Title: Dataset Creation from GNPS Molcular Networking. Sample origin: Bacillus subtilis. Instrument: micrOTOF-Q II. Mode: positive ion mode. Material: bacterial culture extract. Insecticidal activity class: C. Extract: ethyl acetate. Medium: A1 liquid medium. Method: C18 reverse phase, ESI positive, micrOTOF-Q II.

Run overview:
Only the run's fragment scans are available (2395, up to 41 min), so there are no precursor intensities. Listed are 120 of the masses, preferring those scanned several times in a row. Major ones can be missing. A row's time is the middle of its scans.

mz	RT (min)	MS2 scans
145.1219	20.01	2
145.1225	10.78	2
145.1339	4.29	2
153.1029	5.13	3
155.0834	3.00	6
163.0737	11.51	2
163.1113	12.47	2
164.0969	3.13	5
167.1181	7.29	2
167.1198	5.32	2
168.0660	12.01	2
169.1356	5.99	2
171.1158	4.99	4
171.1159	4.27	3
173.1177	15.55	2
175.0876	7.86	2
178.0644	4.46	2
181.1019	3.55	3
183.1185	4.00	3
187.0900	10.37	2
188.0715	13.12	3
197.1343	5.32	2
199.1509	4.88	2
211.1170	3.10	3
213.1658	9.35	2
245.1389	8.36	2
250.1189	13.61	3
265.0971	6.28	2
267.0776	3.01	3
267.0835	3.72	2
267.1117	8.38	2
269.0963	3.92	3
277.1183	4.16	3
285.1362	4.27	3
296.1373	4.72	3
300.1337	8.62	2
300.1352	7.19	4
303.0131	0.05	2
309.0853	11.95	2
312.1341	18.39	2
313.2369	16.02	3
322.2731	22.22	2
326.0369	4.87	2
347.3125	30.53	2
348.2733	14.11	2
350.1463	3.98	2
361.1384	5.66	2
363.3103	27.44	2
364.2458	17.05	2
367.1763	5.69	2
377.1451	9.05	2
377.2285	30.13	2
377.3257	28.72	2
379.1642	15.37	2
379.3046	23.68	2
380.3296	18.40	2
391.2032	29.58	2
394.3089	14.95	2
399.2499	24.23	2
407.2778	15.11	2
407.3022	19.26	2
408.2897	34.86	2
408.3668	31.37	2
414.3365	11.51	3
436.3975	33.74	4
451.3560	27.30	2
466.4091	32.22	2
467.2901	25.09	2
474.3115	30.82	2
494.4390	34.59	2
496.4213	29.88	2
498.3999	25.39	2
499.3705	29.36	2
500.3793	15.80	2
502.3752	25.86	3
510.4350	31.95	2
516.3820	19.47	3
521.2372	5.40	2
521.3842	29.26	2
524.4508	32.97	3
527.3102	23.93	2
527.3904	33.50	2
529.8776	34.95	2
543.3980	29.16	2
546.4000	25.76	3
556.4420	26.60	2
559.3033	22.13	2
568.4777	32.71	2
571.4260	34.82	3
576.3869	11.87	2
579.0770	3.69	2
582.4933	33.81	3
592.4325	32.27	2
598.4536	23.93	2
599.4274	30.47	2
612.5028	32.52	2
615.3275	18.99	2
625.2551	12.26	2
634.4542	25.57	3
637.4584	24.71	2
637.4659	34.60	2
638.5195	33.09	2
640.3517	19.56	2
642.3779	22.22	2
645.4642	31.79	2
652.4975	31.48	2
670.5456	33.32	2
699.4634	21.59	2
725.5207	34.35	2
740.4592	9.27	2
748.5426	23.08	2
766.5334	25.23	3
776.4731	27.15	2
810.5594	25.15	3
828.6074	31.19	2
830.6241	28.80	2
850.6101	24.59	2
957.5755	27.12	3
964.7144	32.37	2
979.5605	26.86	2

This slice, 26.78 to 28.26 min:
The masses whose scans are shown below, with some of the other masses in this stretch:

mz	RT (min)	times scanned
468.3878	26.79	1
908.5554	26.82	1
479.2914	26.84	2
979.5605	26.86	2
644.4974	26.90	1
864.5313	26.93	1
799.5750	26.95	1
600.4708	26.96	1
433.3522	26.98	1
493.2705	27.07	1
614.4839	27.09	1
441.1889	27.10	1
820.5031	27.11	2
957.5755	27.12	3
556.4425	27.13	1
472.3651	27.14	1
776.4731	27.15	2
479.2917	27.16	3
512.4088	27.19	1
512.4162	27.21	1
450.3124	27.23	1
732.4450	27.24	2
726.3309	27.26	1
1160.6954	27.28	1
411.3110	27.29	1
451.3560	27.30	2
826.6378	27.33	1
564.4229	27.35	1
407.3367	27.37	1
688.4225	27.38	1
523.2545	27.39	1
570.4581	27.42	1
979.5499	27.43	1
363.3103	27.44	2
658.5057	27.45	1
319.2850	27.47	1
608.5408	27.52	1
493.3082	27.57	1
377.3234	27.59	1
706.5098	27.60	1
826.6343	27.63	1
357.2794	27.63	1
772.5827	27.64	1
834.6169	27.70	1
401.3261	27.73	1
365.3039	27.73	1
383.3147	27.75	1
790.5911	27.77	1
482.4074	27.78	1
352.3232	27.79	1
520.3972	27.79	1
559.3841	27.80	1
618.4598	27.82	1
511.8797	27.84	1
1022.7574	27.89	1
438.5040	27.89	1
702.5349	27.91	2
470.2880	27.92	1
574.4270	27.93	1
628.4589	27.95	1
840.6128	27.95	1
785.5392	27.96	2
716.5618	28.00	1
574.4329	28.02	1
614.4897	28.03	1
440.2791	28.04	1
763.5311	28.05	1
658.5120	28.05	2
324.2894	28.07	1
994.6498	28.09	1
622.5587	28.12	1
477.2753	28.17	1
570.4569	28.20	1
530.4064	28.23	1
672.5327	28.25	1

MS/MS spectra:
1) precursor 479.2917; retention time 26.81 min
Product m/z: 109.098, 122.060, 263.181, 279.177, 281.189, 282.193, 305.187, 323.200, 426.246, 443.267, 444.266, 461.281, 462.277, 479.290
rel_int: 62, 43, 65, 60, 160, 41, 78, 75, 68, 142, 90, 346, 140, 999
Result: Ion C29H39N2O4+, likely [M+H]+ of C29H38N2O4; structure open. This scan alone may not settle the call. Confidence 0.77.
Assigned peaks: 122.060 = C7H8NO+; 281.189 = C20H25O+; 323.200 = C22H27O2+; 443.267 = C29H35N2O2+ loss of 2 H2O; 461.281 = C29H37N2O3+ loss of H2O; 479.290 = precursor
Structure candidates for C29H38N2O4 [M+H]+, most likely first: Ikarugamycin, CCC1C(C)CC2C1C=CC1C3CC=CC(=O)NCCCC4NC(=O)C(=C(O)C=CC3CC12)C4=O 27%; pactamide C, CCC1CC2CC3C=CC=CC(=O)NCCCC4NC(=O)C(=C4O)C(=O)C=CC=CCC3C2C1C 3%; other 70%

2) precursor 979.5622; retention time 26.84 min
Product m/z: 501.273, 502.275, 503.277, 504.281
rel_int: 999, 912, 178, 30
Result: Tentative composition C58H76N4NaO8+. This ion alone may not settle the call. Confidence 0.88.

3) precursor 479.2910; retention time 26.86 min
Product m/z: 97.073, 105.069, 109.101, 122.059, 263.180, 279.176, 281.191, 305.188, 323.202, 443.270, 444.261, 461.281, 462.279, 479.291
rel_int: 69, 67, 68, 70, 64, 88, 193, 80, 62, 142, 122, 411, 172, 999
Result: Ion formula C29H39N2O4+; adduct and structure open. Confidence 0.99.
Assigned peaks: 105.069 = C8H9+; 109.101 = C8H13+; 122.059 = C7H8NO+; 263.180 = C20H23+; 279.176 = C20H23O+; 281.191 = C20H25O+; 305.188 = C22H25O+; 323.202 = C22H27O2+; 443.270 = C29H35N2O2+ loss of 2 H2O; 461.281 = C29H37N2O3+ loss of H2O; 479.291 = precursor

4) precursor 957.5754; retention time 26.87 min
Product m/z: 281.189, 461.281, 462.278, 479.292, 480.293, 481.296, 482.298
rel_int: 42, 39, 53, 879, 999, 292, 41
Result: Ion C58H77N4O8+, likely [2M+H]+ of C29H38N2O4; structure open. This ion alone may not settle the call. Confidence 0.73.
Assigned peaks: 281.189 = C20H25O+; 480.293 = C26H42NO7+

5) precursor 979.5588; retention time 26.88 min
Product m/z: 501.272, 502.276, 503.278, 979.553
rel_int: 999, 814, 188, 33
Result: Ion C58H76N4NaO8+, likely [2M+Na]+ of C29H38N2O4; structure open. This ion alone may not settle the call. Confidence 0.77.

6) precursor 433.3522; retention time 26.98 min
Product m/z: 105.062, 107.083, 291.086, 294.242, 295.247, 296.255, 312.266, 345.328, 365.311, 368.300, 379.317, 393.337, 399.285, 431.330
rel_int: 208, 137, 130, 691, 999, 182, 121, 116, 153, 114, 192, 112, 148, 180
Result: Mass differences fit 3 H2O to 379.317. No formula scored well. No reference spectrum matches.

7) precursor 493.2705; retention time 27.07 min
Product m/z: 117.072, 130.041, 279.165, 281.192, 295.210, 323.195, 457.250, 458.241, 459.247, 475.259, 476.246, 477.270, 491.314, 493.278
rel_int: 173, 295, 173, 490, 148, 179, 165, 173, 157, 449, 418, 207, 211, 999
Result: Mass differences fit H2O to 475.259, 2 H2O to 457.250. No formula scored well. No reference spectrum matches.

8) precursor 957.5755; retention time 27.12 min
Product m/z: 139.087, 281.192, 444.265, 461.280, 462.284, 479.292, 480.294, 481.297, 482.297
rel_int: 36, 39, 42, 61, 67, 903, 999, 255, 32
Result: Ion C58H77N4O8+, likely [2M+H]+ of C29H38N2O4; structure open. This ion alone may not settle the call. Confidence 0.74.

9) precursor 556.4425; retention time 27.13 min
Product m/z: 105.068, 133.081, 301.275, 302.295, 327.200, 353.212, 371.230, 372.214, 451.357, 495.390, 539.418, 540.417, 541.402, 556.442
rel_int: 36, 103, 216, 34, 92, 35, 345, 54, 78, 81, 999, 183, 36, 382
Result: Ion formula C28H62NO9+; adduct and structure open. Confidence 0.98.
Assigned peaks: 327.200 = C14H31O8+; 451.357 = C24H51O7+; 495.390 = C26H55O8+ loss of C2H7NO; 539.418 = C28H59O9+ loss of NH3; 556.442 = precursor

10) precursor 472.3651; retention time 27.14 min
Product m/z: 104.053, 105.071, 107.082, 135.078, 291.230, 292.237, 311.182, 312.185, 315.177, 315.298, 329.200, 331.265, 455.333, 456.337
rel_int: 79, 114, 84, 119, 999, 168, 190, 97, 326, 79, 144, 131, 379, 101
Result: Ion C26H50NO6+, likely [M+NH4]+ of C26H46O6; structure open. Much of the strong signal is not assigned to this ion.

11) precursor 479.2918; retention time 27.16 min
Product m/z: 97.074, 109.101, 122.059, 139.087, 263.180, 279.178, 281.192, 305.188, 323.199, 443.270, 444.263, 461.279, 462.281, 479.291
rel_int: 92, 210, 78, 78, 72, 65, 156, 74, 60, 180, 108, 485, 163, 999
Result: Ion C29H39N2O4+, likely [M+H]+ of C29H38N2O4; structure open. Confidence 0.82.
Assigned peaks: 109.101 = C8H13+; 122.059 = C7H8NO+; 139.087 = C7H11N2O+; 263.180 = C20H23+; 281.192 = C20H25O+; 323.199 = C22H27O2+; 443.270 = C29H35N2O2+ loss of 2 H2O; 461.279 = C29H37N2O3+ loss of H2O; 479.291 = precursor
Structure candidates for C29H38N2O4 [M+H]+, most likely first: Ikarugamycin, CCC1C(C)CC2C1C=CC1C3CC=CC(=O)NCCCC4NC(=O)C(=C(O)C=CC3CC12)C4=O 21%; pactamide C, CCC1CC2CC3C=CC=CC(=O)NCCCC4NC(=O)C(=C4O)C(=O)C=CC=CCC3C2C1C 4%; other 75%

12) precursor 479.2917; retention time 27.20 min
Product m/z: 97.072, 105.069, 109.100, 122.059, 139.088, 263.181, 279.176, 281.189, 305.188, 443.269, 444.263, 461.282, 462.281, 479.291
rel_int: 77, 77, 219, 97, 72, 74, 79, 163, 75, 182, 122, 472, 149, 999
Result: Ion C29H39N2O4+, likely [M+H]+ of C29H38N2O4; structure open. Confidence 0.82.
Assigned peaks: 105.069 = C8H9+; 109.100 = C8H13+; 122.059 = C7H8NO+; 263.181 = C20H23+; 281.189 = C20H25O+; 305.188 = C22H25O+; 443.269 = C29H35N2O2+ loss of 2 H2O; 461.282 = C29H37N2O3+ loss of H2O; 479.291 = precursor
Structure candidates for C29H38N2O4 [M+H]+, most likely first: Ikarugamycin, CCC1C(C)CC2C1C=CC1C3CC=CC(=O)NCCCC4NC(=O)C(=C(O)C=CC3CC12)C4=O 21%; pactamide C, CCC1CC2CC3C=CC=CC(=O)NCCCC4NC(=O)C(=C4O)C(=O)C=CC=CCC3C2C1C 4%; other 75%

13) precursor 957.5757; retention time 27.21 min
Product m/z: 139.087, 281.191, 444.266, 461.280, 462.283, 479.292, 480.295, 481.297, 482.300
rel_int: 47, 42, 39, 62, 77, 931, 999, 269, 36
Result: Ion C58H77N4O8+, likely [2M+H]+ of C29H38N2O4; structure open. This ion alone may not settle the call. Confidence 0.76.
Assigned peaks: 139.087 = C7H11N2O+; 281.191 = C20H25O+

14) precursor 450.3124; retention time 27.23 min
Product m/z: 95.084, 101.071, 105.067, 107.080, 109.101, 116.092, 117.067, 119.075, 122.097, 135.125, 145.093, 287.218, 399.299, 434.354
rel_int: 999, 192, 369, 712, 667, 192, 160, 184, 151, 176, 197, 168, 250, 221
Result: Small ions: 122.097 C8H12N+, 109.101 C8H13+, 107.080 C3H11N2O2+, 101.071 C4H9N2O+. No formula scored well. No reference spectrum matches.

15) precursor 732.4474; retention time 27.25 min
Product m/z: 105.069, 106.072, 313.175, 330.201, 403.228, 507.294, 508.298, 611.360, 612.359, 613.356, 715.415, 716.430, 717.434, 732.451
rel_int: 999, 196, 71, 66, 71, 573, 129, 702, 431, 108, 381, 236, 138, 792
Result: Mass differences fit NH3 to 715.415. Tentative formulas, best first: C44H62NO8+ 0.14. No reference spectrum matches.

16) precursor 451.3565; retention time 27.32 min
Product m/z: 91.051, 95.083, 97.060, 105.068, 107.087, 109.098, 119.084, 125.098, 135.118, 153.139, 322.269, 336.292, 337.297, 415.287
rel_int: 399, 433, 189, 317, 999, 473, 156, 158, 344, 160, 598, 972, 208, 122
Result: Small ions: 153.139 C9H17N2+, 107.087 C8H11+. No formula scored well. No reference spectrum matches.

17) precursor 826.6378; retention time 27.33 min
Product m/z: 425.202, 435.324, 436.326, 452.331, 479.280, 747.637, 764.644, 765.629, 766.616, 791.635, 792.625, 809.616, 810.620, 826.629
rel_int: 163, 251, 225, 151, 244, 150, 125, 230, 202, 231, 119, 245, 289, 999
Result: Mass differences fit C2H4O2 to 766.616. No formula scored well. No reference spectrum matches.

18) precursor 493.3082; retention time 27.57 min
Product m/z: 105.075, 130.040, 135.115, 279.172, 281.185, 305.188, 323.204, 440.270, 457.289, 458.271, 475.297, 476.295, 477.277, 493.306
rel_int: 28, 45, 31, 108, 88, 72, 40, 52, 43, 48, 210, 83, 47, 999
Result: Mass differences fit H2O to 475.297, H2O + NH3 to 458.271. Tentative formulas, best first: C27H45N2O4S+ 0.12. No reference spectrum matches.

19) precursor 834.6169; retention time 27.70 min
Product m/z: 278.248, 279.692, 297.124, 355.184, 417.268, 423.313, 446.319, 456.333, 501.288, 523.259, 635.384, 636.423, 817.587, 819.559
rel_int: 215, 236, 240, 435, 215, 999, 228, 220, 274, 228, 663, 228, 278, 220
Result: Mass differences fit NH3 to 817.587. No formula scored well. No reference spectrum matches.

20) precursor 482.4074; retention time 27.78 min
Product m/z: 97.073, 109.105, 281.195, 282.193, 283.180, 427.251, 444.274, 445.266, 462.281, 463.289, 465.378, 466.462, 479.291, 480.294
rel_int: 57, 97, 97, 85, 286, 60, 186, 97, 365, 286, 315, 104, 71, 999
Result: Tentative composition C25H56NO7+. This scan alone may not settle the call. Much of the strong signal is not assigned to this ion.

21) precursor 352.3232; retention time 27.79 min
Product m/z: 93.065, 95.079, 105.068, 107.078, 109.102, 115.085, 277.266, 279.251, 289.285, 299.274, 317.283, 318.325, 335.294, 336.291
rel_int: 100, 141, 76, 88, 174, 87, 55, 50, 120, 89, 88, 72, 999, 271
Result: Tentative composition C22H42NO2+. Confidence 0.59.
Assigned peaks: 105.068 = C8H9+; 109.102 = C8H13+; 289.285 = C21H37+ loss of CH5NO2; 299.274 = C22H35+ loss of 2 H2O + NH3; 317.283 = C22H37O+ loss of H2O + NH3; 335.294 = C22H39O2+ loss of NH3; 336.291 = C21H38NO2+ loss of CH4

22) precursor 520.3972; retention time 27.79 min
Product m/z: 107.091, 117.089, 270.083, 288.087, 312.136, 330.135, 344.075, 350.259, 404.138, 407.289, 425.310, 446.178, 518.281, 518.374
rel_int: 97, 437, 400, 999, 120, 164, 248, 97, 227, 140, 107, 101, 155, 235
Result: No formula scored well. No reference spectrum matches.

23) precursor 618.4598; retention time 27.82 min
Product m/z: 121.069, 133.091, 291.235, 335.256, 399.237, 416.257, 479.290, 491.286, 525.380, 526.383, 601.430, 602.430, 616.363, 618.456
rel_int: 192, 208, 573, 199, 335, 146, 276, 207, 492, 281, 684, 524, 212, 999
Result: Tentative composition C33H64NO9+. This scan alone may not settle the call.

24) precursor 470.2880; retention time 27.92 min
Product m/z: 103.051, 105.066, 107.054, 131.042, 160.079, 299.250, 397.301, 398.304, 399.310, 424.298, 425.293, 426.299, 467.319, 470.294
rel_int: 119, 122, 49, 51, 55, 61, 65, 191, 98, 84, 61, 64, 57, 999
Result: Mass differences fit CO2 to 426.299. No formula scored well. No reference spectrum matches.

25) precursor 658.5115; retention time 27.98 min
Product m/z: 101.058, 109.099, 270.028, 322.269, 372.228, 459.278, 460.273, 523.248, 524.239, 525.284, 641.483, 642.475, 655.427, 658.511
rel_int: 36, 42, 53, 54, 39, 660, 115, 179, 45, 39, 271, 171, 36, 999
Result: Tentative composition C33H72NO11+. Confidence 0.78. Likely class: Organooxygen compounds. This scan alone may not settle the call.
Assigned peaks: 101.058 = C5H9O2+; 109.099 = C8H13+; 322.269 = C20H36NO2+; 459.278 = C20H43O11+; 460.273 = C19H42NO11+; 641.483 = C33H69O11+ loss of NH3; 642.475 = C32H68NO11+ loss of CH4; 658.511 = precursor

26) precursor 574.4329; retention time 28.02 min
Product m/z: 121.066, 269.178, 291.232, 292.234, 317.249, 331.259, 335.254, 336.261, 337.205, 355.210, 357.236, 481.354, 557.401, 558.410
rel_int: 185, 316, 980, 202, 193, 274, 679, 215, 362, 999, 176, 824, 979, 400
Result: Tentative composition C31H60NO8+. Confidence 0.56.
Assigned peaks: 291.232 = C19H31O2+; 481.354 = C28H49O6+; 557.401 = C31H57O8+ loss of NH3

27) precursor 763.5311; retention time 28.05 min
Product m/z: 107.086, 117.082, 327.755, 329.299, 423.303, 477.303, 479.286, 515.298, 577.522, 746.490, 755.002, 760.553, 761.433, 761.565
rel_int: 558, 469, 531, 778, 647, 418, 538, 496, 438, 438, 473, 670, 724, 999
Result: Small ions: 107.086 C8H11+. No formula scored well. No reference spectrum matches.

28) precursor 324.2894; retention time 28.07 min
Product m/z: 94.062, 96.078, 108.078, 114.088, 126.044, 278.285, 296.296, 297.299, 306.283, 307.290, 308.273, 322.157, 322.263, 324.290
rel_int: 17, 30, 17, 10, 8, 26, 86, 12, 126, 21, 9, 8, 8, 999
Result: Tentative composition C20H38NO2+.

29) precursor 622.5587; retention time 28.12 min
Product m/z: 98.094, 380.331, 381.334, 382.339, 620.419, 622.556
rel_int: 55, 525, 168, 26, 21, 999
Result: Tentative formulas, best first: C42H72NO2+ 0.58. Under C42H72NO2+: fragment formulas: 380.331 C27H42N+, 98.094 C6H12N+. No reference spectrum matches.

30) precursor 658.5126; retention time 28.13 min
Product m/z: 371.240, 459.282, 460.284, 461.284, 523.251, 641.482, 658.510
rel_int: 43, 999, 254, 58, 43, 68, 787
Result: Ion C33H72NO11+, likely [M+NH4]+ of C33H68O11; structure open. This scan alone may not settle the call. Confidence 0.72.
Assigned peaks: 459.282 = C20H43O11+; 641.482 = C33H69O11+ loss of NH3; 658.510 = precursor
Structure candidates for C33H68O11 [M+NH4]+, most likely first: C13-Alcohol-10-ethoxylate, CCCCCCCCCCCCCOCCOCCOCCOCCOCCOCCOCCOCCOCCOCCO 28%; CC(C)CCCCCCCCCCOCCOCCOCCOCCOCCOCCOCCOCCOCCOCCO 4%; other 68%

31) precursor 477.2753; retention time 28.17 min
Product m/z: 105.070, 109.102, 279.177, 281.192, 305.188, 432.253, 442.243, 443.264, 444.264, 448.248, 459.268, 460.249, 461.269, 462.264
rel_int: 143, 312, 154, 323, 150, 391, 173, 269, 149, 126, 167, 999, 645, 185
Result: Mass differences fit NH3 to 460.249, CH3NO to 432.253. Small ions: 109.102 C8H13+, 105.070 C8H9+. No formula scored well. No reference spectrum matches.

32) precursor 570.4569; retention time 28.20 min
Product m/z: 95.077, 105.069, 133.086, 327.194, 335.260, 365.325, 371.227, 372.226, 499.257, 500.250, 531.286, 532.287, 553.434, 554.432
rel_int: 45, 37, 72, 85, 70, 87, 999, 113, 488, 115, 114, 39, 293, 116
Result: Ion C29H64NO9+, likely [M+NH4]+ of C29H60O9; structure open. This scan alone may not settle the call. Confidence 0.76.
Assigned peaks: 133.086 = C6H13O3+; 371.227 = C16H35O9+; 553.434 = C29H61O9+ loss of NH3
Structure candidates for C29H60O9 [M+NH4]+, most likely first: CCCCCCCCCCCCCOCCOCCOCCOCCOCCOCCOCCOCCO 17%; other 83%

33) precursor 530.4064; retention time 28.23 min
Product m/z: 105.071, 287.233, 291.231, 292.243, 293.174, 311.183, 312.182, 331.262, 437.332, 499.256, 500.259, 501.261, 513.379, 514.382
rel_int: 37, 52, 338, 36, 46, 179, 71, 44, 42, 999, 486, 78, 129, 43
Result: Tentative composition C29H56NO7+. This scan alone may not settle the call. Much of the strong signal is not assigned to this ion.

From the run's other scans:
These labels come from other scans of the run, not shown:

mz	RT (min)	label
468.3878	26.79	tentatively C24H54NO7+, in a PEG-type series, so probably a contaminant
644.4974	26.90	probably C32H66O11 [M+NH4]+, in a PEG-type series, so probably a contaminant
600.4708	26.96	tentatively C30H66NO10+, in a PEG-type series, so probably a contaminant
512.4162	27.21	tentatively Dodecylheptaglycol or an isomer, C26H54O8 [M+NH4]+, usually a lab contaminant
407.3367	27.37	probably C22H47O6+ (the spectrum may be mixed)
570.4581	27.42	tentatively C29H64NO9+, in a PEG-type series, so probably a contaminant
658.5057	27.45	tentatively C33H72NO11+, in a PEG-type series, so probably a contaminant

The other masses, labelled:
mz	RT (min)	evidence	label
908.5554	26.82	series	probably a PEG-type polymer or detergent, one of a series with steps of C2H4O
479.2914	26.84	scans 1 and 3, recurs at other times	probably C29H38N2O4 [M+H]+ (perhaps background, or a peak's tail)
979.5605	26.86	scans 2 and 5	probably C29H38N2O4 [2M+Na]+
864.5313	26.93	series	probably a PEG-type polymer or detergent, one of a series with steps of C2H4O
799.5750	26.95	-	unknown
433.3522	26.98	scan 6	unknown
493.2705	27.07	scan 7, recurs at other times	unknown (perhaps background, or a peak's tail)
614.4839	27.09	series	probably a PEG-type polymer or detergent, one of a series with steps of C2H4O
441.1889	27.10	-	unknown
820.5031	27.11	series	probably a PEG-type polymer or detergent, one of a series with steps of C2H4O
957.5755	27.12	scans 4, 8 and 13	probably C29H38N2O4 [2M+H]+
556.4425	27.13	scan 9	C28H62NO9+, in a PEG-type series, so probably a contaminant
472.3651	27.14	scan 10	probably C26H46O6 [M+NH4]+ (the spectrum may be mixed)
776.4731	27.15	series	probably a PEG-type polymer or detergent, one of a series with steps of C2H4O
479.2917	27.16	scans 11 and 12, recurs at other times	probably C29H38N2O4 [M+H]+ (perhaps background, or a peak's tail)
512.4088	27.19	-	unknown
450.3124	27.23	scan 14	unknown
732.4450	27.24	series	probably a PEG-type polymer or detergent, one of a series with steps of C2H4O
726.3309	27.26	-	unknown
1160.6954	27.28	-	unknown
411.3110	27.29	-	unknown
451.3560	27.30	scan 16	unknown
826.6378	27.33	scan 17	unknown
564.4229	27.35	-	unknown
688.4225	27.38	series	probably a PEG-type polymer or detergent, one of a series with steps of C2H4O
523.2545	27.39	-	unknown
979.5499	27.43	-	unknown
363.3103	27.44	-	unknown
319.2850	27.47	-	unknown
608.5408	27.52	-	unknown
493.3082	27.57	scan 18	unknown
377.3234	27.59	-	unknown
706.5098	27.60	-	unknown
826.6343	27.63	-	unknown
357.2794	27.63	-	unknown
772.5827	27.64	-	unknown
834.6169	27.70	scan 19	unknown
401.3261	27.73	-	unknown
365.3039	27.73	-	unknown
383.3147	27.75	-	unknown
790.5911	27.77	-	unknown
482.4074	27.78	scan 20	tentatively C25H56NO7+ (the spectrum may be mixed), in a PEG-type series, so probably a contaminant
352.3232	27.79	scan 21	tentatively C22H42NO2+
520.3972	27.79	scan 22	unknown
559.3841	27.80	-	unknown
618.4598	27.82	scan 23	tentatively C33H64NO9+
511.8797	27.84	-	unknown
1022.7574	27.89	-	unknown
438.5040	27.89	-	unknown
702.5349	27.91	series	probably a PEG-type polymer or detergent, one of a series with steps of C2H4O
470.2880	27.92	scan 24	unknown
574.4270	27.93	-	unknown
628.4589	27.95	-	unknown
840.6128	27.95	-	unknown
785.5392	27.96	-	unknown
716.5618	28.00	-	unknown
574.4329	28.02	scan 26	tentatively C31H60NO8+
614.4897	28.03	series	probably a PEG-type polymer or detergent, one of a series with steps of C2H4O
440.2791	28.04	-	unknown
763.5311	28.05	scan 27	unknown
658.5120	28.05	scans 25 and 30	probably C33H68O11 [M+NH4]+, in a PEG-type series, so probably a contaminant
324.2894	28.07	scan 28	tentatively C20H38NO2+
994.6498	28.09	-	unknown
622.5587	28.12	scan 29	unknown
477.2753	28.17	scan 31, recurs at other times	unknown (perhaps background, or a peak's tail)
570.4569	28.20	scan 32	probably C29H60O9 [M+NH4]+, in a PEG-type series, so probably a contaminant
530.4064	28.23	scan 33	tentatively C29H56NO7+ (the spectrum may be mixed)
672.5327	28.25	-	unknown